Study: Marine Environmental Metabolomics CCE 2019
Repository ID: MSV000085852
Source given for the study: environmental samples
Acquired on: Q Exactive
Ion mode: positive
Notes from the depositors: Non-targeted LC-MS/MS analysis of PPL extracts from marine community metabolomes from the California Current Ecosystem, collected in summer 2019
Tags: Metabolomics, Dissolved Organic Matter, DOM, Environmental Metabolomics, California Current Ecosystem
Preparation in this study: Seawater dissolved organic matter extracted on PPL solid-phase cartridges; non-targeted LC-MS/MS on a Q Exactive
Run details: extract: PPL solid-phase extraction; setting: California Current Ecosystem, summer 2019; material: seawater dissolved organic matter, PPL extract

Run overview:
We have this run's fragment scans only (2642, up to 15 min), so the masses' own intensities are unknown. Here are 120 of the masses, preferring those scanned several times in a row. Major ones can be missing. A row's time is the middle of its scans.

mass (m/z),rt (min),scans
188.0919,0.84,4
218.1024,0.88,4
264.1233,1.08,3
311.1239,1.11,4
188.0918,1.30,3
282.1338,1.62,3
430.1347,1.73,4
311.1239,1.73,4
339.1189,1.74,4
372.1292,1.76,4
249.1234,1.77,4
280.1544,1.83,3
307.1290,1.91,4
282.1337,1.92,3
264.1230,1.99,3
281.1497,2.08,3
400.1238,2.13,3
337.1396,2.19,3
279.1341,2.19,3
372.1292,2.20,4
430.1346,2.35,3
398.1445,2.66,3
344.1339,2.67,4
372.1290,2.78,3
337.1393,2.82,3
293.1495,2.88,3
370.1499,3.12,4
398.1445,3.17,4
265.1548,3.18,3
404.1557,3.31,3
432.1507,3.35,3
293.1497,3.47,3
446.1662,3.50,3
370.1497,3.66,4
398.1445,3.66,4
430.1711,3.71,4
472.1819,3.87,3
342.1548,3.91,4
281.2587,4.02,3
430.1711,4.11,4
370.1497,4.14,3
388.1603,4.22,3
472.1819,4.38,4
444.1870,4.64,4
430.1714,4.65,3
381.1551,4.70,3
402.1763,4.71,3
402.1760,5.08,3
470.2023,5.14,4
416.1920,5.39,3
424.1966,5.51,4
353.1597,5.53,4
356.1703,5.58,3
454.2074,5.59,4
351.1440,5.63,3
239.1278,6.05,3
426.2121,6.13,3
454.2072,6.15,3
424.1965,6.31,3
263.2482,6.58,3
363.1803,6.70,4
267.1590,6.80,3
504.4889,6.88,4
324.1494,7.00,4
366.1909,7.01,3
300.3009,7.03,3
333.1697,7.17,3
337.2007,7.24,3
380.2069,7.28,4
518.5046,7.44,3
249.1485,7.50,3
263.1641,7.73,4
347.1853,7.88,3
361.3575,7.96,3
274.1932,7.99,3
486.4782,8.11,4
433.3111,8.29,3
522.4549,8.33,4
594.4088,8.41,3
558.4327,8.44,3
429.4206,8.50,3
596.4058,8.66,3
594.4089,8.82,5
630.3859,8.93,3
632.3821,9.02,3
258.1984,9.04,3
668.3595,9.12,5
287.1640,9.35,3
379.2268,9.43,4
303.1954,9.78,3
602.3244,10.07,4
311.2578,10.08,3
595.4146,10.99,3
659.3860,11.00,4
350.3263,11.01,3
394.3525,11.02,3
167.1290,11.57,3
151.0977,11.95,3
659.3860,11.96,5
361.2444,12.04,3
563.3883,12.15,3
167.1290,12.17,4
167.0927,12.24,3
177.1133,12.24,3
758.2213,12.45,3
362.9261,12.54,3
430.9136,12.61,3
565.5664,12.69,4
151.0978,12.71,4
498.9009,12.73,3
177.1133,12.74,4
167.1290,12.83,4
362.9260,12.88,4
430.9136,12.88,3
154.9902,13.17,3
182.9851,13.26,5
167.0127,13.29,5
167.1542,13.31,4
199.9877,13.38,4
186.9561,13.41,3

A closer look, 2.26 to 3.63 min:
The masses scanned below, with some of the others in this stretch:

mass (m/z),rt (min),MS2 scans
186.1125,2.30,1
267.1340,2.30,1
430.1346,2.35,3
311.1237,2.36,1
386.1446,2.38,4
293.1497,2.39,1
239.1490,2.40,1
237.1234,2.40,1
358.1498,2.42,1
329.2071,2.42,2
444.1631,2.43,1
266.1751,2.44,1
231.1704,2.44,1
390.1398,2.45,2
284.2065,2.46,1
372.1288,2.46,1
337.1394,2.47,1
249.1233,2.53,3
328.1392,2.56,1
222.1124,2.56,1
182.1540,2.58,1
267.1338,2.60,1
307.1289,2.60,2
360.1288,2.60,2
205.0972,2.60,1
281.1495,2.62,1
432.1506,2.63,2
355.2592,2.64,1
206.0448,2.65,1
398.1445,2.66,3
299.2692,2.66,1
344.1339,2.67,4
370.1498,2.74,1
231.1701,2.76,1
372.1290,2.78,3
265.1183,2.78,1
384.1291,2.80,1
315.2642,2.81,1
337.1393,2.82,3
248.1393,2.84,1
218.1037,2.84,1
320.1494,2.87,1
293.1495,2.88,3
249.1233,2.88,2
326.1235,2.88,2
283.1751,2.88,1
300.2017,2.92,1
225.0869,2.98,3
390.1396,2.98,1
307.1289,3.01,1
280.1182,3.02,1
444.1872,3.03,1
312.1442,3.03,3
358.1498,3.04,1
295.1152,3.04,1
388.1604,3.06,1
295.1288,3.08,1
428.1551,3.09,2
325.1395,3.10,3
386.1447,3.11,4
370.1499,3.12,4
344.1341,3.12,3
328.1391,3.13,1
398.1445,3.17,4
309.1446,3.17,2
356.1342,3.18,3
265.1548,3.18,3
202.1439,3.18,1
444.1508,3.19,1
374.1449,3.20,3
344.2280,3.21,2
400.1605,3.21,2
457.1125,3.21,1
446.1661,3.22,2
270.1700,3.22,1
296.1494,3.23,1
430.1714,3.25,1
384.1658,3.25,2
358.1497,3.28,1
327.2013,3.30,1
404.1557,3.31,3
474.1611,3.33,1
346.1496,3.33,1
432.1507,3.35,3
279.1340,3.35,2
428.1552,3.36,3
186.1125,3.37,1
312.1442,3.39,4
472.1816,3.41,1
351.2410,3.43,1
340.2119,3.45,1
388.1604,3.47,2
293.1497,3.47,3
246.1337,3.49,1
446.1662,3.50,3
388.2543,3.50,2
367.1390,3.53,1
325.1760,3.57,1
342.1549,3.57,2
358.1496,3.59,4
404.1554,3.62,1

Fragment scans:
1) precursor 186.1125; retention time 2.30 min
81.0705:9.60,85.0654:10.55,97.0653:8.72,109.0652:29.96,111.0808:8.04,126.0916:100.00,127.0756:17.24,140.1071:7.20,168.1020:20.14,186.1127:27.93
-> Composition C9H16NO3+; not identified further.
Peak assignments:
186.1127: C9H16NO3+ precursor
168.1020: C9H14NO2+ loss of H2O
140.1071: C8H14NO+ loss of CH2O2
127.0756: C7H11O2+ loss of C2H5NO
126.0916: C7H12NO+ loss of C2H4O2
111.0808: C7H11O+ loss of C2H5NO2
109.0652: C7H9O+ loss of C2H7NO2
97.0653: C6H9O+ loss of C3H7NO2
85.0654: C5H9O+ loss of C4H7NO2
81.0705: C6H9+ loss of C3H7NO3

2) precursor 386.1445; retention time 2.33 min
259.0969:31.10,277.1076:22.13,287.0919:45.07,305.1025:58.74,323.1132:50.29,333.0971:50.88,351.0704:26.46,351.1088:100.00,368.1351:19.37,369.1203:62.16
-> Composition C17H24NO9+; not identified further.
Peak assignments:
369.1203: C17H21O9+ loss of NH3
368.1351: C17H22NO8+ loss of H2O
351.1088: C17H19O8+ loss of H2O + NH3
333.0971: C17H17O7+ loss of 2 H2O + NH3
323.1132: C16H19O7+ loss of CH5NO2
305.1025: C16H17O6+
287.0919: C16H15O5+
277.1076: C15H17O5+ loss of C2H7NO4
259.0969: C15H15O4+

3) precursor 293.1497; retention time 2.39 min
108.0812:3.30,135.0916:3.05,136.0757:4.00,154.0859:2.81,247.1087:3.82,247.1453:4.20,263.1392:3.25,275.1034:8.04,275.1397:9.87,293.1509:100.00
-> Composition C15H21N2O4+; not identified further.
Peak assignments:
293.1509: C15H21N2O4+ precursor
275.1397: C15H19N2O3+ loss of H2O
263.1392: C14H19N2O3+ loss of CH2O
247.1453: C14H19N2O2+ loss of CH2O2
247.1087: C13H15N2O3+ loss of C2H6O
154.0859: C8H12NO2+ loss of C7H9NO2
136.0757: C8H10NO+ loss of C7H11NO3
135.0916: C8H11N2+ loss of C7H10O4
108.0812: C7H10N+ loss of C8H11NO4

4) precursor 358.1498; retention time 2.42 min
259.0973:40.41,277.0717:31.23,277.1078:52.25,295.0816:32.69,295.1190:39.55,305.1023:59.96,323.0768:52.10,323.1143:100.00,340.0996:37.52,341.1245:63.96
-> Composition C16H24NO8+; not identified further.
Peak assignments:
341.1245: C16H21O8+ loss of NH3
323.1143: C16H19O7+ loss of H2O + NH3
305.1023: C16H17O6+ loss of 2 H2O + NH3
295.1190: C15H19O6+ loss of CH5NO2
295.0816: C14H15O7+
277.1078: C15H17O5+
277.0717: C14H13O6+
259.0973: C15H15O4+

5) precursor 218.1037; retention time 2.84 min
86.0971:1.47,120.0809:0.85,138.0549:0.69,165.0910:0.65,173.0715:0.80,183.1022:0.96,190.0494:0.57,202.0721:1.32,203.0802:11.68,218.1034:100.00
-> Best ion formula, uncertain: C10H12N5O+.
Peak assignments:
218.1034: C10H12N5O+ precursor
203.0802: C9H9N5O+•
202.0721: C9H8N5O+ loss of CH4
120.0809: C8H10N+ loss of C2H2N4O

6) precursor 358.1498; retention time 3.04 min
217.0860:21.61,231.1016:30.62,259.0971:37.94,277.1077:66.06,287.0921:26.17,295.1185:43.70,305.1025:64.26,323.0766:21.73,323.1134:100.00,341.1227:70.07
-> Likely formula C16H20O8 ([M+NH4]+, ion C16H24NO8+).
Peak assignments:
323.1134: C16H19O7+ loss of H2O + NH3
305.1025: C16H17O6+ loss of 2 H2O + NH3
295.1185: C15H19O6+ loss of CH5NO2
287.0921: C16H15O5+
277.1077: C15H17O5+
259.0971: C15H15O4+
231.1016: C14H15O3+
217.0860: C13H13O3+

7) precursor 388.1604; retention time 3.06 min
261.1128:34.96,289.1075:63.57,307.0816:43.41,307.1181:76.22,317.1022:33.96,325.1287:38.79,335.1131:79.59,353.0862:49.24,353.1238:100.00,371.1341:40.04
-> Likely formula C17H22O9 ([M+NH4]+, ion C17H26NO9+). Likely class: Prenol lipids.
Peak assignments:
371.1341: C17H23O9+ loss of NH3
353.1238: C17H21O8+ loss of H2O + NH3
335.1131: C17H19O7+ loss of 2 H2O + NH3
325.1287: C16H21O7+ loss of CH5NO2
317.1022: C17H17O6+
307.1181: C16H19O6+
307.0816: C15H15O7+
289.1075: C16H17O5+
261.1128: C15H17O4+

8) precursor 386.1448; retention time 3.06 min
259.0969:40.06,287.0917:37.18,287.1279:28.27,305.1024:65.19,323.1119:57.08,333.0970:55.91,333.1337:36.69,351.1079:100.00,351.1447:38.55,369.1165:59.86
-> Likely formula C17H20O9 ([M+NH4]+, ion C17H24NO9+).
Peak assignments:
351.1079: C17H19O8+ loss of H2O + NH3
333.0970: C17H17O7+ loss of 2 H2O + NH3
305.1024: C16H17O6+
287.0917: C16H15O5+
259.0969: C15H15O4+

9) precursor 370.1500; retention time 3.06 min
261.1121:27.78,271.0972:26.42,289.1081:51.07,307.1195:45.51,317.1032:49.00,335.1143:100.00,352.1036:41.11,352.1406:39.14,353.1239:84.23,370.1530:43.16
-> Composition C17H24NO8+; not identified further.
Peak assignments:
370.1530: C17H24NO8+ precursor
353.1239: C17H21O8+ loss of NH3
352.1406: C17H22NO7+ loss of H2O
335.1143: C17H19O7+ loss of H2O + NH3
317.1032: C17H17O6+ loss of 2 H2O + NH3
307.1195: C16H19O6+ loss of CH5NO2
289.1081: C16H17O5+
271.0972: C16H15O4+
261.1121: C15H17O4+ loss of C2H7NO4

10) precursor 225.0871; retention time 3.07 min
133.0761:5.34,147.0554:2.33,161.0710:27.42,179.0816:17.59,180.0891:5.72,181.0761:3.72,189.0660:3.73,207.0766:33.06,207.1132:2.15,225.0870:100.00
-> Likely formula C10H12N2O4 ([M+H]+, ion C10H13N2O4+).
Peak assignments:
225.0870: C10H13N2O4+ precursor
207.0766: C10H11N2O3+ loss of H2O
189.0660: C10H9N2O2+ loss of 2 H2O
180.0891: C9H12N2O2+•
179.0816: C9H11N2O2+ loss of CH2O2
161.0710: C9H9N2O+ loss of CH2O2 + H2O
147.0554: C8H7N2O+ loss of C2H6O3
133.0761: C8H9N2+ loss of C2H4O4
Ranked candidates for C10H12N2O4 [M+H]+:
23% 3-[5-(2-carboxyethyl)pyrazin-2-yl]propanoic acid, O=C(O)CCc1cnc(CCC(=O)O)cn1
77% not listed

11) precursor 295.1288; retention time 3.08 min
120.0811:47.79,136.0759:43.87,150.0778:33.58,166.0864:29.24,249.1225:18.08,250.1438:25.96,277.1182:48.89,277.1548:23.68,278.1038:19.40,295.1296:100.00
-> Composition C14H19N2O5+; not identified further.
Peak assignments:
295.1296: C14H19N2O5+ precursor
278.1038: C14H16NO5+ loss of NH3
277.1182: C14H17N2O4+ loss of H2O
166.0864: C9H12NO2+ loss of C5H7NO3
136.0759: C8H10NO+ loss of C6H9NO4
120.0811: C8H10N+ loss of C6H9NO5

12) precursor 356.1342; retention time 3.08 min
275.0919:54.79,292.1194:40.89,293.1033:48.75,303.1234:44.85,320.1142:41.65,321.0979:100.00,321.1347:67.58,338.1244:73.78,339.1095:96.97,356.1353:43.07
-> Composition C16H22NO8+; not identified further.
Peak assignments:
356.1353: C16H22NO8+ precursor
339.1095: C16H19O8+ loss of NH3
338.1244: C16H20NO7+ loss of H2O
321.0979: C16H17O7+ loss of H2O + NH3
320.1142: C16H18NO6+ loss of 2 H2O
293.1033: C15H17O6+ loss of CH5NO2
292.1194: C15H18NO5+ loss of CH2O2 + H2O
275.0919: C15H15O5+

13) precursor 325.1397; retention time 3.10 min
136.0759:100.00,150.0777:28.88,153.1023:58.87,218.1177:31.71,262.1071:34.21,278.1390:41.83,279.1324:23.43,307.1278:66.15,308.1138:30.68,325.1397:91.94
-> Composition C15H21N2O6+; not identified further.
Peak assignments:
325.1397: C15H21N2O6+ precursor
308.1138: C15H18NO6+ loss of NH3
218.1177: C13H16NO2+ loss of C2H5NO4
153.1023: C8H13N2O+ loss of C7H8O5
136.0759: C8H10NO+ loss of C7H11NO5

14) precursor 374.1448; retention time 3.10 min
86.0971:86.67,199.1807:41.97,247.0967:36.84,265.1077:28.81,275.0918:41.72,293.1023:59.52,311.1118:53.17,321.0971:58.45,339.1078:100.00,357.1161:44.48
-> Composition C16H24NO9+; not identified further.
Peak assignments:
339.1078: C16H19O8+ loss of H2O + NH3
321.0971: C16H17O7+ loss of 2 H2O + NH3
293.1023: C15H17O6+
275.0918: C15H15O5+
265.1077: C14H17O5+ loss of C2H7NO4
247.0967: C14H15O4+

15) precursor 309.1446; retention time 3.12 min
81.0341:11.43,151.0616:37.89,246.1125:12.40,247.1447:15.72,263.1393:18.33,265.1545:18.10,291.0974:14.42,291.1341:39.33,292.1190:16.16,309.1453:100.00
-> Composition C15H21N2O5+; not identified further.
Peak assignments:
309.1453: C15H21N2O5+ precursor
292.1190: C15H18NO5+ loss of NH3
291.1341: C15H19N2O4+ loss of H2O
265.1545: C14H21N2O3+ loss of CO2
263.1393: C14H19N2O3+ loss of CH2O2
247.1447: C14H19N2O2+ loss of CH2O3
246.1125: C14H16NO3+ loss of CH5NO2
81.0341: C5H5O+

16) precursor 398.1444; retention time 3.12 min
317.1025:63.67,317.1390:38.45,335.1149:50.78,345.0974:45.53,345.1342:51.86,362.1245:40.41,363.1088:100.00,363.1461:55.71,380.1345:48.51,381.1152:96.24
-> Composition C18H24NO9+; not identified further.
Peak assignments:
380.1345: C18H22NO8+ loss of H2O
363.1088: C18H19O8+ loss of H2O + NH3
362.1245: C18H20NO7+ loss of 2 H2O
345.0974: C18H17O7+ loss of 2 H2O + NH3
317.1025: C17H17O6+

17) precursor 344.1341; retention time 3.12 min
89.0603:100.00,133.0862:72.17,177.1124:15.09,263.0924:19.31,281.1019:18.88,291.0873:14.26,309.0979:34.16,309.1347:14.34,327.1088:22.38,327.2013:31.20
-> Composition C15H22NO8+; not identified further.
Peak assignments:
327.1088: C15H19O8+ loss of NH3
309.0979: C15H17O7+ loss of H2O + NH3
291.0873: C15H15O6+ loss of 2 H2O + NH3
281.1019: C14H17O6+ loss of CH5NO2
263.0924: C14H15O5+
177.1124: C8H17O4+ loss of C7H5NO4
89.0603: C4H9O2+

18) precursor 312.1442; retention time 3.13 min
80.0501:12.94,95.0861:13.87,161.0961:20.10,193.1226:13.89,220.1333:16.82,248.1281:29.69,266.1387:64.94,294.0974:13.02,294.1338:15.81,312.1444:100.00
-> Likely formula C15H21NO6 ([M+H]+, ion C15H22NO6+). Likely class: Carboxylic acids and derivatives.
Peak assignments:
312.1444: C15H22NO6+ precursor
294.1338: C15H20NO5+ loss of H2O
266.1387: C14H20NO4+ loss of CH2O2
248.1281: C14H18NO3+ loss of CH2O2 + H2O
220.1333: C13H18NO2+ loss of C2H4O4
193.1226: C12H17O2+ loss of C3H5NO4
161.0961: C11H13O+ loss of C4H9NO5
95.0861: C7H11+
80.0501: C5H6N+
Ranked candidates for C15H21NO6 [M+H]+:
39% Domoic acid, CC(=CC=CC(C)C(=O)O)C1CNC(C(=O)O)C1CC(=O)O
61% not listed

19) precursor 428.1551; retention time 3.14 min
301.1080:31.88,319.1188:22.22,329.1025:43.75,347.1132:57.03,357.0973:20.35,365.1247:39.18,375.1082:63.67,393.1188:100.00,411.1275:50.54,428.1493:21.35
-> Composition C19H26NO10+; not identified further.
Peak assignments:
393.1188: C19H21O9+ loss of H2O + NH3
375.1082: C19H19O8+ loss of 2 H2O + NH3
365.1247: C18H21O8+ loss of CH5NO2
357.0973: C19H17O7+
347.1132: C18H19O7+
329.1025: C18H17O6+
319.1188: C17H19O6+ loss of C2H7NO4
301.1080: C17H17O5+

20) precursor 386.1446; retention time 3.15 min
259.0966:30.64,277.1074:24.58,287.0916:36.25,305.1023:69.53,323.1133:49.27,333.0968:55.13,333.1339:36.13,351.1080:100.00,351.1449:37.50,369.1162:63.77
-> Likely formula C17H20O9 ([M+NH4]+, ion C17H24NO9+).
Peak assignments:
351.1080: C17H19O8+ loss of H2O + NH3
333.0968: C17H17O7+ loss of 2 H2O + NH3
323.1133: C16H19O7+ loss of CH5NO2
305.1023: C16H17O6+
287.0916: C16H15O5+
277.1074: C15H17O5+ loss of C2H7NO4
259.0966: C15H15O4+

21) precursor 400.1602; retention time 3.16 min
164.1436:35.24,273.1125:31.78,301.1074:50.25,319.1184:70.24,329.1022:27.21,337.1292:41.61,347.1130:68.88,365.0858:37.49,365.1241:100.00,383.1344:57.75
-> Composition C18H26NO9+; not identified further.
Peak assignments:
383.1344: C18H23O9+ loss of NH3
365.1241: C18H21O8+ loss of H2O + NH3
347.1130: C18H19O7+ loss of 2 H2O + NH3
337.1292: C17H21O7+ loss of CH5NO2
329.1022: C18H17O6+
319.1184: C17H19O6+
301.1074: C17H17O5+
273.1125: C16H17O4+
164.1436: C11H18N+

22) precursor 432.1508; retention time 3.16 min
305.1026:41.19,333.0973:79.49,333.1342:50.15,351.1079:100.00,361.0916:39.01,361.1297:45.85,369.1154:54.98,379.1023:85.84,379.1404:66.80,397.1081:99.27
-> Composition C18H26NO11+; not identified further.
Peak assignments:
379.1023: C18H19O9+ loss of 2 H2O + NH3
361.0916: C18H17O8+
351.1079: C17H19O8+
333.0973: C17H17O7+
305.1026: C16H17O6+

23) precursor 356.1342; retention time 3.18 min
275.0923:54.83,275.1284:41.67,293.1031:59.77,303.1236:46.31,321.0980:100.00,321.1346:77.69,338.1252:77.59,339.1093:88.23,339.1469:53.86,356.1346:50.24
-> Composition C16H22NO8+; not identified further.
Peak assignments:
356.1346: C16H22NO8+ precursor
339.1093: C16H19O8+ loss of NH3
338.1252: C16H20NO7+ loss of H2O
321.0980: C16H17O7+ loss of H2O + NH3
293.1031: C15H17O6+ loss of CH5NO2
275.0923: C15H15O5+

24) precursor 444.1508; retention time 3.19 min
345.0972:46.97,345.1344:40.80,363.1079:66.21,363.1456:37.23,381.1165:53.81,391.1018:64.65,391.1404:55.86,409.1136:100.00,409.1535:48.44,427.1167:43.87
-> Likely formula C19H22O11 ([M+NH4]+, ion C19H26NO11+).
Peak assignments:
409.1136: C19H21O10+ loss of H2O + NH3
363.1079: C18H19O8+
345.0972: C18H17O7+

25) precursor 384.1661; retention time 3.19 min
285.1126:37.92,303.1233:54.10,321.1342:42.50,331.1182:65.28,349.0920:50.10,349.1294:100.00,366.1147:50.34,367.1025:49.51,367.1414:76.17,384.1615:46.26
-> Composition C18H26NO8+; not identified further.
Peak assignments:
349.1294: C18H21O7+ loss of H2O + NH3
331.1182: C18H19O6+ loss of 2 H2O + NH3
321.1342: C17H21O6+ loss of CH5NO2
303.1233: C17H19O5+
285.1126: C17H17O4+

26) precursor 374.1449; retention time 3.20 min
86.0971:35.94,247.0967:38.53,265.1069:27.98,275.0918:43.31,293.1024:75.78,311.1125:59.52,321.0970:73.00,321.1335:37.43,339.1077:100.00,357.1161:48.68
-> Composition C16H24NO9+; not identified further.
Peak assignments:
339.1077: C16H19O8+ loss of H2O + NH3
321.0970: C16H17O7+ loss of 2 H2O + NH3
311.1125: C15H19O7+ loss of CH5NO2
293.1024: C15H17O6+
275.0918: C15H15O5+
265.1069: C14H17O5+ loss of C2H7NO4
247.0967: C14H15O4+

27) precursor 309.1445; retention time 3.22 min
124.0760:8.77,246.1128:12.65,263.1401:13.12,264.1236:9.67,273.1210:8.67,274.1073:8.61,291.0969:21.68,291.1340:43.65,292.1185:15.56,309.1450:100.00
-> Composition C15H21N2O5+; not identified further.
Peak assignments:
309.1450: C15H21N2O5+ precursor
292.1185: C15H18NO5+ loss of NH3
291.1340: C15H19N2O4+ loss of H2O
274.1073: C15H16NO4+ loss of H2O + NH3
264.1236: C14H18NO4+ loss of CH3NO
263.1401: C14H19N2O3+ loss of CH2O2
246.1128: C14H16NO3+ loss of CH5NO2
124.0760: C7H10NO+ loss of C8H11NO4

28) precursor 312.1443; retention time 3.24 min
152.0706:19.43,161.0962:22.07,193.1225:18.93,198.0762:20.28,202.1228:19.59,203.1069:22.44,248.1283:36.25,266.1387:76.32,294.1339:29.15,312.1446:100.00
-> Likely formula C15H21NO6 ([M+H]+, ion C15H22NO6+).
Peak assignments:
312.1446: C15H22NO6+ precursor
294.1339: C15H20NO5+ loss of H2O
266.1387: C14H20NO4+ loss of CH2O2
248.1283: C14H18NO3+ loss of CH2O2 + H2O
203.1069: C13H15O2+ loss of C2H7NO4
202.1228: C13H16NO+ loss of C2H6O5
198.0762: C9H12NO4+ loss of C6H10O2
193.1225: C12H17O2+ loss of C3H5NO4
161.0962: C11H13O+ loss of C4H9NO5
152.0706: C8H10NO2+ loss of C7H12O4
Ranked candidates for C15H21NO6 [M+H]+:
11% Domoic acid, CC(=CC=CC(C)C(=O)O)C1CNC(C(=O)O)C1CC(=O)O
89% not listed

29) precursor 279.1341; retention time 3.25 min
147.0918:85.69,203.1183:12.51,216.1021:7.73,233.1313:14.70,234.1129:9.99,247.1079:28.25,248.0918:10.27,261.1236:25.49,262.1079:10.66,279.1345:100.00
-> Composition C14H19N2O4+; not identified further.
Peak assignments:
279.1345: C14H19N2O4+ precursor
262.1079: C14H16NO4+ loss of NH3
261.1236: C14H17N2O3+ loss of H2O
248.0918: C13H14NO4+ loss of CH5N
247.1079: C13H15N2O3+ loss of CH4O
234.1129: C13H16NO3+ loss of CH3NO
216.1021: C13H14NO2+ loss of CH5NO2
203.1183: C12H15N2O+ loss of C2H4O3
147.0918: C9H11N2+ loss of C5H8O4

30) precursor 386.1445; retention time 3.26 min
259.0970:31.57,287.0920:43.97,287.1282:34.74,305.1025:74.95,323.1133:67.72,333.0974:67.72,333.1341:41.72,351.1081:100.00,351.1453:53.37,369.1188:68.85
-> Composition C17H24NO9+; not identified further.
Peak assignments:
369.1188: C17H21O9+ loss of NH3
351.1081: C17H19O8+ loss of H2O + NH3
333.0974: C17H17O7+ loss of 2 H2O + NH3
323.1133: C16H19O7+ loss of CH5NO2
305.1025: C16H17O6+
287.0920: C16H15O5+
259.0970: C15H15O4+

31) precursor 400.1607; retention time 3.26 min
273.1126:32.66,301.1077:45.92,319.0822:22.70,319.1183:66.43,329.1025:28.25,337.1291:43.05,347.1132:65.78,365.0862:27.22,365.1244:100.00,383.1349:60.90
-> Composition C18H26NO9+; not identified further.
Peak assignments:
383.1349: C18H23O9+ loss of NH3
365.1244: C18H21O8+ loss of H2O + NH3
347.1132: C18H19O7+ loss of 2 H2O + NH3
337.1291: C17H21O7+ loss of CH5NO2
329.1025: C18H17O6+
319.1183: C17H19O6+
319.0822: C16H15O7+
301.1077: C17H17O5+
273.1126: C16H17O4+

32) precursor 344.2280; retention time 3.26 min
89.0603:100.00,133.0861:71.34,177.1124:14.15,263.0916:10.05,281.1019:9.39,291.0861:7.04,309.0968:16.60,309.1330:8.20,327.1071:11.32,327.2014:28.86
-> heptaethylene glycol, OCCOCCOCCOCCOCCOCCOCCO or a close isomer (C14H30O8, [M+NH4]+).
Peak assignments:
327.2014: C14H31O8+ loss of NH3
177.1124: C8H17O4+
89.0603: C4H9O2+
Ranked candidates for C14H30O8 [M+NH4]+:
15% heptaethylene glycol, OCCOCCOCCOCCOCCOCCOCCO
85% not listed

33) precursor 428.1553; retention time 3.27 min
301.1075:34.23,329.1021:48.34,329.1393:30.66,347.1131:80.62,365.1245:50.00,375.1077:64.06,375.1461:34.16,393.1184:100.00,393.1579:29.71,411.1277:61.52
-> Composition C19H26NO10+; not identified further.
Peak assignments:
393.1184: C19H21O9+ loss of H2O + NH3
375.1077: C19H19O8+ loss of 2 H2O + NH3
365.1245: C18H21O8+ loss of CH5NO2
347.1131: C18H19O7+
329.1021: C18H17O6+
301.1075: C17H17O5+

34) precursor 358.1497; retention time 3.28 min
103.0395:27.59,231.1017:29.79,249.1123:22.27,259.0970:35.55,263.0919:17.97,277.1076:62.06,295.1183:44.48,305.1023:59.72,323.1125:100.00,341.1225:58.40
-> Composition C16H24NO8+; not identified further.
Peak assignments:
323.1125: C16H19O7+ loss of H2O + NH3
305.1023: C16H17O6+ loss of 2 H2O + NH3
295.1183: C15H19O6+ loss of CH5NO2
277.1076: C15H17O5+
263.0919: C14H15O5+
259.0970: C15H15O4+
249.1123: C14H17O4+ loss of C2H7NO4
231.1017: C14H15O3+
103.0395: C4H7O3+

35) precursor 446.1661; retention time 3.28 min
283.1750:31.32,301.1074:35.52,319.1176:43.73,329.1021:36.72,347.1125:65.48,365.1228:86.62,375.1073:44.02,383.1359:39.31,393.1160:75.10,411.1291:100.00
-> Composition C19H28NO11+; not identified further.
Peak assignments:
411.1291: C19H23O10+ loss of H2O + NH3
383.1359: C18H23O9+ loss of CH5NO2
375.1073: C19H19O8+
347.1125: C18H19O7+
329.1021: C18H17O6+
319.1176: C17H19O6+
301.1074: C17H17O5+

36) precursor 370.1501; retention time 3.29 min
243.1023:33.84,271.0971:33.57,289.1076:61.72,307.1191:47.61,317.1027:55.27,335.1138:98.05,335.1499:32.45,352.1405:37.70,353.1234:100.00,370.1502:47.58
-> Composition C17H24NO8+; not identified further.
Peak assignments:
370.1502: C17H24NO8+ precursor
353.1234: C17H21O8+ loss of NH3
352.1405: C17H22NO7+ loss of H2O
335.1138: C17H19O7+ loss of H2O + NH3
317.1027: C17H17O6+ loss of 2 H2O + NH3
307.1191: C16H19O6+ loss of CH5NO2
289.1076: C16H17O5+
271.0971: C16H15O4+
243.1023: C15H15O3+

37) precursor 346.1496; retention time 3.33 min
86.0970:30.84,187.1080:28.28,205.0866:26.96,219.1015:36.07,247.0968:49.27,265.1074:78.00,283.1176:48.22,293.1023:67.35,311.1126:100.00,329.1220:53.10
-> Composition C15H24NO8+; not identified further.
Peak assignments:
311.1126: C15H19O7+ loss of H2O + NH3
293.1023: C15H17O6+ loss of 2 H2O + NH3
283.1176: C14H19O6+ loss of CH5NO2
265.1074: C14H17O5+
247.0968: C14H15O4+
219.1015: C13H15O3+
205.0866: C12H13O3+

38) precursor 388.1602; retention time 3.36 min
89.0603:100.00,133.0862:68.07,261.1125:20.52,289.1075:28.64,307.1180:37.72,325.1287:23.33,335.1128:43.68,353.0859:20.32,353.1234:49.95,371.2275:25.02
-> Likely formula C17H22O9 ([M+NH4]+, ion C17H26NO9+).
Peak assignments:
353.1234: C17H21O8+ loss of H2O + NH3
335.1128: C17H19O7+ loss of 2 H2O + NH3
325.1287: C16H21O7+ loss of CH5NO2
307.1180: C16H19O6+
289.1075: C16H17O5+
261.1125: C15H17O4+
89.0603: C4H9O2+

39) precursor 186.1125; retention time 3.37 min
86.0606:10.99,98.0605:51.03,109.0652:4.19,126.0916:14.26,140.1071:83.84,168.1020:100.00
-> Likely formula C9H15NO3 ([M+H]+, ion C9H16NO3+).
Peak assignments:
168.1020: C9H14NO2+ loss of H2O
140.1071: C8H14NO+ loss of CH2O2
126.0916: C7H12NO+ loss of C2H4O2
109.0652: C7H9O+ loss of C2H7NO2
98.0605: C5H8NO+ loss of C4H8O2
86.0606: C4H8NO+ loss of C5H8O2

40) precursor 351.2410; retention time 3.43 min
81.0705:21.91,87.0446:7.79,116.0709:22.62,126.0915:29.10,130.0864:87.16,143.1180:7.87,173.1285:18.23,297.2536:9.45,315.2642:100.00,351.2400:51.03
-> Mass differences fit HCl to 315.2642. Small ions: 173.1285 C8H17N2O2+, 143.1180 C7H15N2O+, 130.0864 C6H12NO2+, 126.0915 C7H12NO+, 116.0709 C5H10NO2+, 87.0446 C4H7O2+, 81.0705 C6H9+.

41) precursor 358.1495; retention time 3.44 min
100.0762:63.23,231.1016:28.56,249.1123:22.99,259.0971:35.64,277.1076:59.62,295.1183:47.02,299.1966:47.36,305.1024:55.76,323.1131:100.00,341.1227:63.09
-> Composition C16H24NO8+; not identified further.
Peak assignments:
323.1131: C16H19O7+ loss of H2O + NH3
305.1024: C16H17O6+ loss of 2 H2O + NH3
295.1183: C15H19O6+ loss of CH5NO2
277.1076: C15H17O5+
259.0971: C15H15O4+
249.1123: C14H17O4+ loss of C2H7NO4
231.1016: C14H15O3+

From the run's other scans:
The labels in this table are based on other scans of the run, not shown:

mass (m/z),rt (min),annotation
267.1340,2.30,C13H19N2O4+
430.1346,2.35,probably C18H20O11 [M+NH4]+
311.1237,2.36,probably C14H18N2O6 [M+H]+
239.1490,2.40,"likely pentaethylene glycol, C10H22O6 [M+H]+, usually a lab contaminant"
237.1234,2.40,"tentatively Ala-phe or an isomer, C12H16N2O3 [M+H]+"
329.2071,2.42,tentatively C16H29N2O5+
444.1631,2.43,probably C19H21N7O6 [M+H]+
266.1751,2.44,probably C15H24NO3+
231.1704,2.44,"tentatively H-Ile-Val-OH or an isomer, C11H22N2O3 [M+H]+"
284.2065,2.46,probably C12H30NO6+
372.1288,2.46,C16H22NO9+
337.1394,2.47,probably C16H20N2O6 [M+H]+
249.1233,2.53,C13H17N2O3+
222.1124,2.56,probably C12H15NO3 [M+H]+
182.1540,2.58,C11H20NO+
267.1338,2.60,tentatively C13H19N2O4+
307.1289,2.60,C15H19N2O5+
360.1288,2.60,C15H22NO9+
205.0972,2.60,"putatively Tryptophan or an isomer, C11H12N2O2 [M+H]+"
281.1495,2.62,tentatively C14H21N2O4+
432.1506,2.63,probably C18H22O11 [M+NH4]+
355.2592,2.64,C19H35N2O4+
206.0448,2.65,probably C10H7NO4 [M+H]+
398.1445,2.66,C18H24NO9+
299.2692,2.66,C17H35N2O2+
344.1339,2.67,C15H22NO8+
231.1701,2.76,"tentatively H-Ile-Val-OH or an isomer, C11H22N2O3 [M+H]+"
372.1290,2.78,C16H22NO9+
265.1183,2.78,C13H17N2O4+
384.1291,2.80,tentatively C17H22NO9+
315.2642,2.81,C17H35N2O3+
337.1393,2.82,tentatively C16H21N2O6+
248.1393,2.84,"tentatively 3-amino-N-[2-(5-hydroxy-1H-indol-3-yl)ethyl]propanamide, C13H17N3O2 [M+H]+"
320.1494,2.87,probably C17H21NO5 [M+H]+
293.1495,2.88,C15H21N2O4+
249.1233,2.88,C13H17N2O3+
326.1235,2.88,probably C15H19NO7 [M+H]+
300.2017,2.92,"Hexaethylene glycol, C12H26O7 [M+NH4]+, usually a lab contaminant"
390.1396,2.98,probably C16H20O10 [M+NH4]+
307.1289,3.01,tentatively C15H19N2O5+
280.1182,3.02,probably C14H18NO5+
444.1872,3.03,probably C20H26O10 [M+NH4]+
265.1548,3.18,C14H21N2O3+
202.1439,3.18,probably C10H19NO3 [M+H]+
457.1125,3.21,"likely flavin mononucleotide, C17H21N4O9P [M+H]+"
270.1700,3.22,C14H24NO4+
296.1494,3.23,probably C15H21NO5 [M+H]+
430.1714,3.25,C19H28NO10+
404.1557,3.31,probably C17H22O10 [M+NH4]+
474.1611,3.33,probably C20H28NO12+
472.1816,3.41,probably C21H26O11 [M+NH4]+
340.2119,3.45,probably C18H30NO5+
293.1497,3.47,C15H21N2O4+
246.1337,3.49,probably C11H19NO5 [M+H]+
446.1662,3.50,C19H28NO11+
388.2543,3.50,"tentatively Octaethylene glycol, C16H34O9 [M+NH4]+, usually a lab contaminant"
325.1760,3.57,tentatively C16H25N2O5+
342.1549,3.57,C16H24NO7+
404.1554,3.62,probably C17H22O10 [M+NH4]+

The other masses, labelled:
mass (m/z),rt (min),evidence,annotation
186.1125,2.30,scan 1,C9H16NO3+
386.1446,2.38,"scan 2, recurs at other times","C17H24NO9+ (perhaps background, or a peak's tail)"
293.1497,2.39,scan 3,C15H21N2O4+
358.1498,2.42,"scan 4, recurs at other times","C16H24NO8+ (perhaps background, or a peak's tail)"
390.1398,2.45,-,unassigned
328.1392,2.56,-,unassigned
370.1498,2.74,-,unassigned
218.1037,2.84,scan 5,tentatively C10H12N5O+
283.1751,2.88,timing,"probably [M+H]+ of the molecule that gives 300.2017 (Hexaethylene glycol), usually a lab contaminant"
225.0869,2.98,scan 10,probably C10H12N2O4 [M+H]+
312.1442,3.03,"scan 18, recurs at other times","probably C15H21NO6 [M+H]+ (perhaps background, or a peak's tail)"
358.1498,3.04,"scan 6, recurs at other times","probably C16H20O8 [M+NH4]+ (perhaps background, or a peak's tail)"
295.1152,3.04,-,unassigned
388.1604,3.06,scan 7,probably C17H22O9 [M+NH4]+
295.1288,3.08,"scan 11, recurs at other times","C14H19N2O5+ (perhaps background, or a peak's tail)"
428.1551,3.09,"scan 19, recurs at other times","C19H26NO10+ (perhaps background, or a peak's tail)"
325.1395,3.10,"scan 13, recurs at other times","C15H21N2O6+ (perhaps background, or a peak's tail)"
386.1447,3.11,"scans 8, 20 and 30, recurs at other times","probably C17H20O9 [M+NH4]+ (perhaps background, or a peak's tail)"
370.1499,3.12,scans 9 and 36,C17H24NO8+
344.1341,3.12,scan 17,C15H22NO8+
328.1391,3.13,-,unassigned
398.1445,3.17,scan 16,C18H24NO9+
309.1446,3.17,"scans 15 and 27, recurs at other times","C15H21N2O5+ (perhaps background, or a peak's tail)"
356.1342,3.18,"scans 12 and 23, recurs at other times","C16H22NO8+ (perhaps background, or a peak's tail)"
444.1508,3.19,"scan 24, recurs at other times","probably C19H22O11 [M+NH4]+ (perhaps background, or a peak's tail)"
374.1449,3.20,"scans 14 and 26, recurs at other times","C16H24NO9+ (perhaps background, or a peak's tail)"
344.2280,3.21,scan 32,"heptaethylene glycol or an isomer, C14H30O8 [M+NH4]+, usually a lab contaminant"
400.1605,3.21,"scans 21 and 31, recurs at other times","C18H26NO9+ (perhaps background, or a peak's tail)"
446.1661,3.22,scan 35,C19H28NO11+
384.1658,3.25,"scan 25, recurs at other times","C18H26NO8+ (perhaps background, or a peak's tail)"
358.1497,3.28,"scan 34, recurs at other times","C16H24NO8+ (perhaps background, or a peak's tail)"
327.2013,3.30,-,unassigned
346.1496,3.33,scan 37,C15H24NO8+
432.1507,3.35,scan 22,C18H26NO11+
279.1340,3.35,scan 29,C14H19N2O4+
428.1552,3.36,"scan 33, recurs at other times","C19H26NO10+ (perhaps background, or a peak's tail)"
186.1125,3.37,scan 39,probably C9H15NO3 [M+H]+
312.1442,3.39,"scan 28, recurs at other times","probably C15H21NO6 [M+H]+ (perhaps background, or a peak's tail)"
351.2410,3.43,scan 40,unassigned
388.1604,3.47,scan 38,probably C17H22O9 [M+NH4]+
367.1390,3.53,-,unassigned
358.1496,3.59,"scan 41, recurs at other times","C16H24NO8+ (perhaps background, or a peak's tail)"

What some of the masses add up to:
- At 2.92 min, 2 masses probably come from one molecule, Hexaethylene glycol (C12H26O7), usually a lab contaminant: 300.2017 [M+NH4]+ and 283.1751 [M+H]+.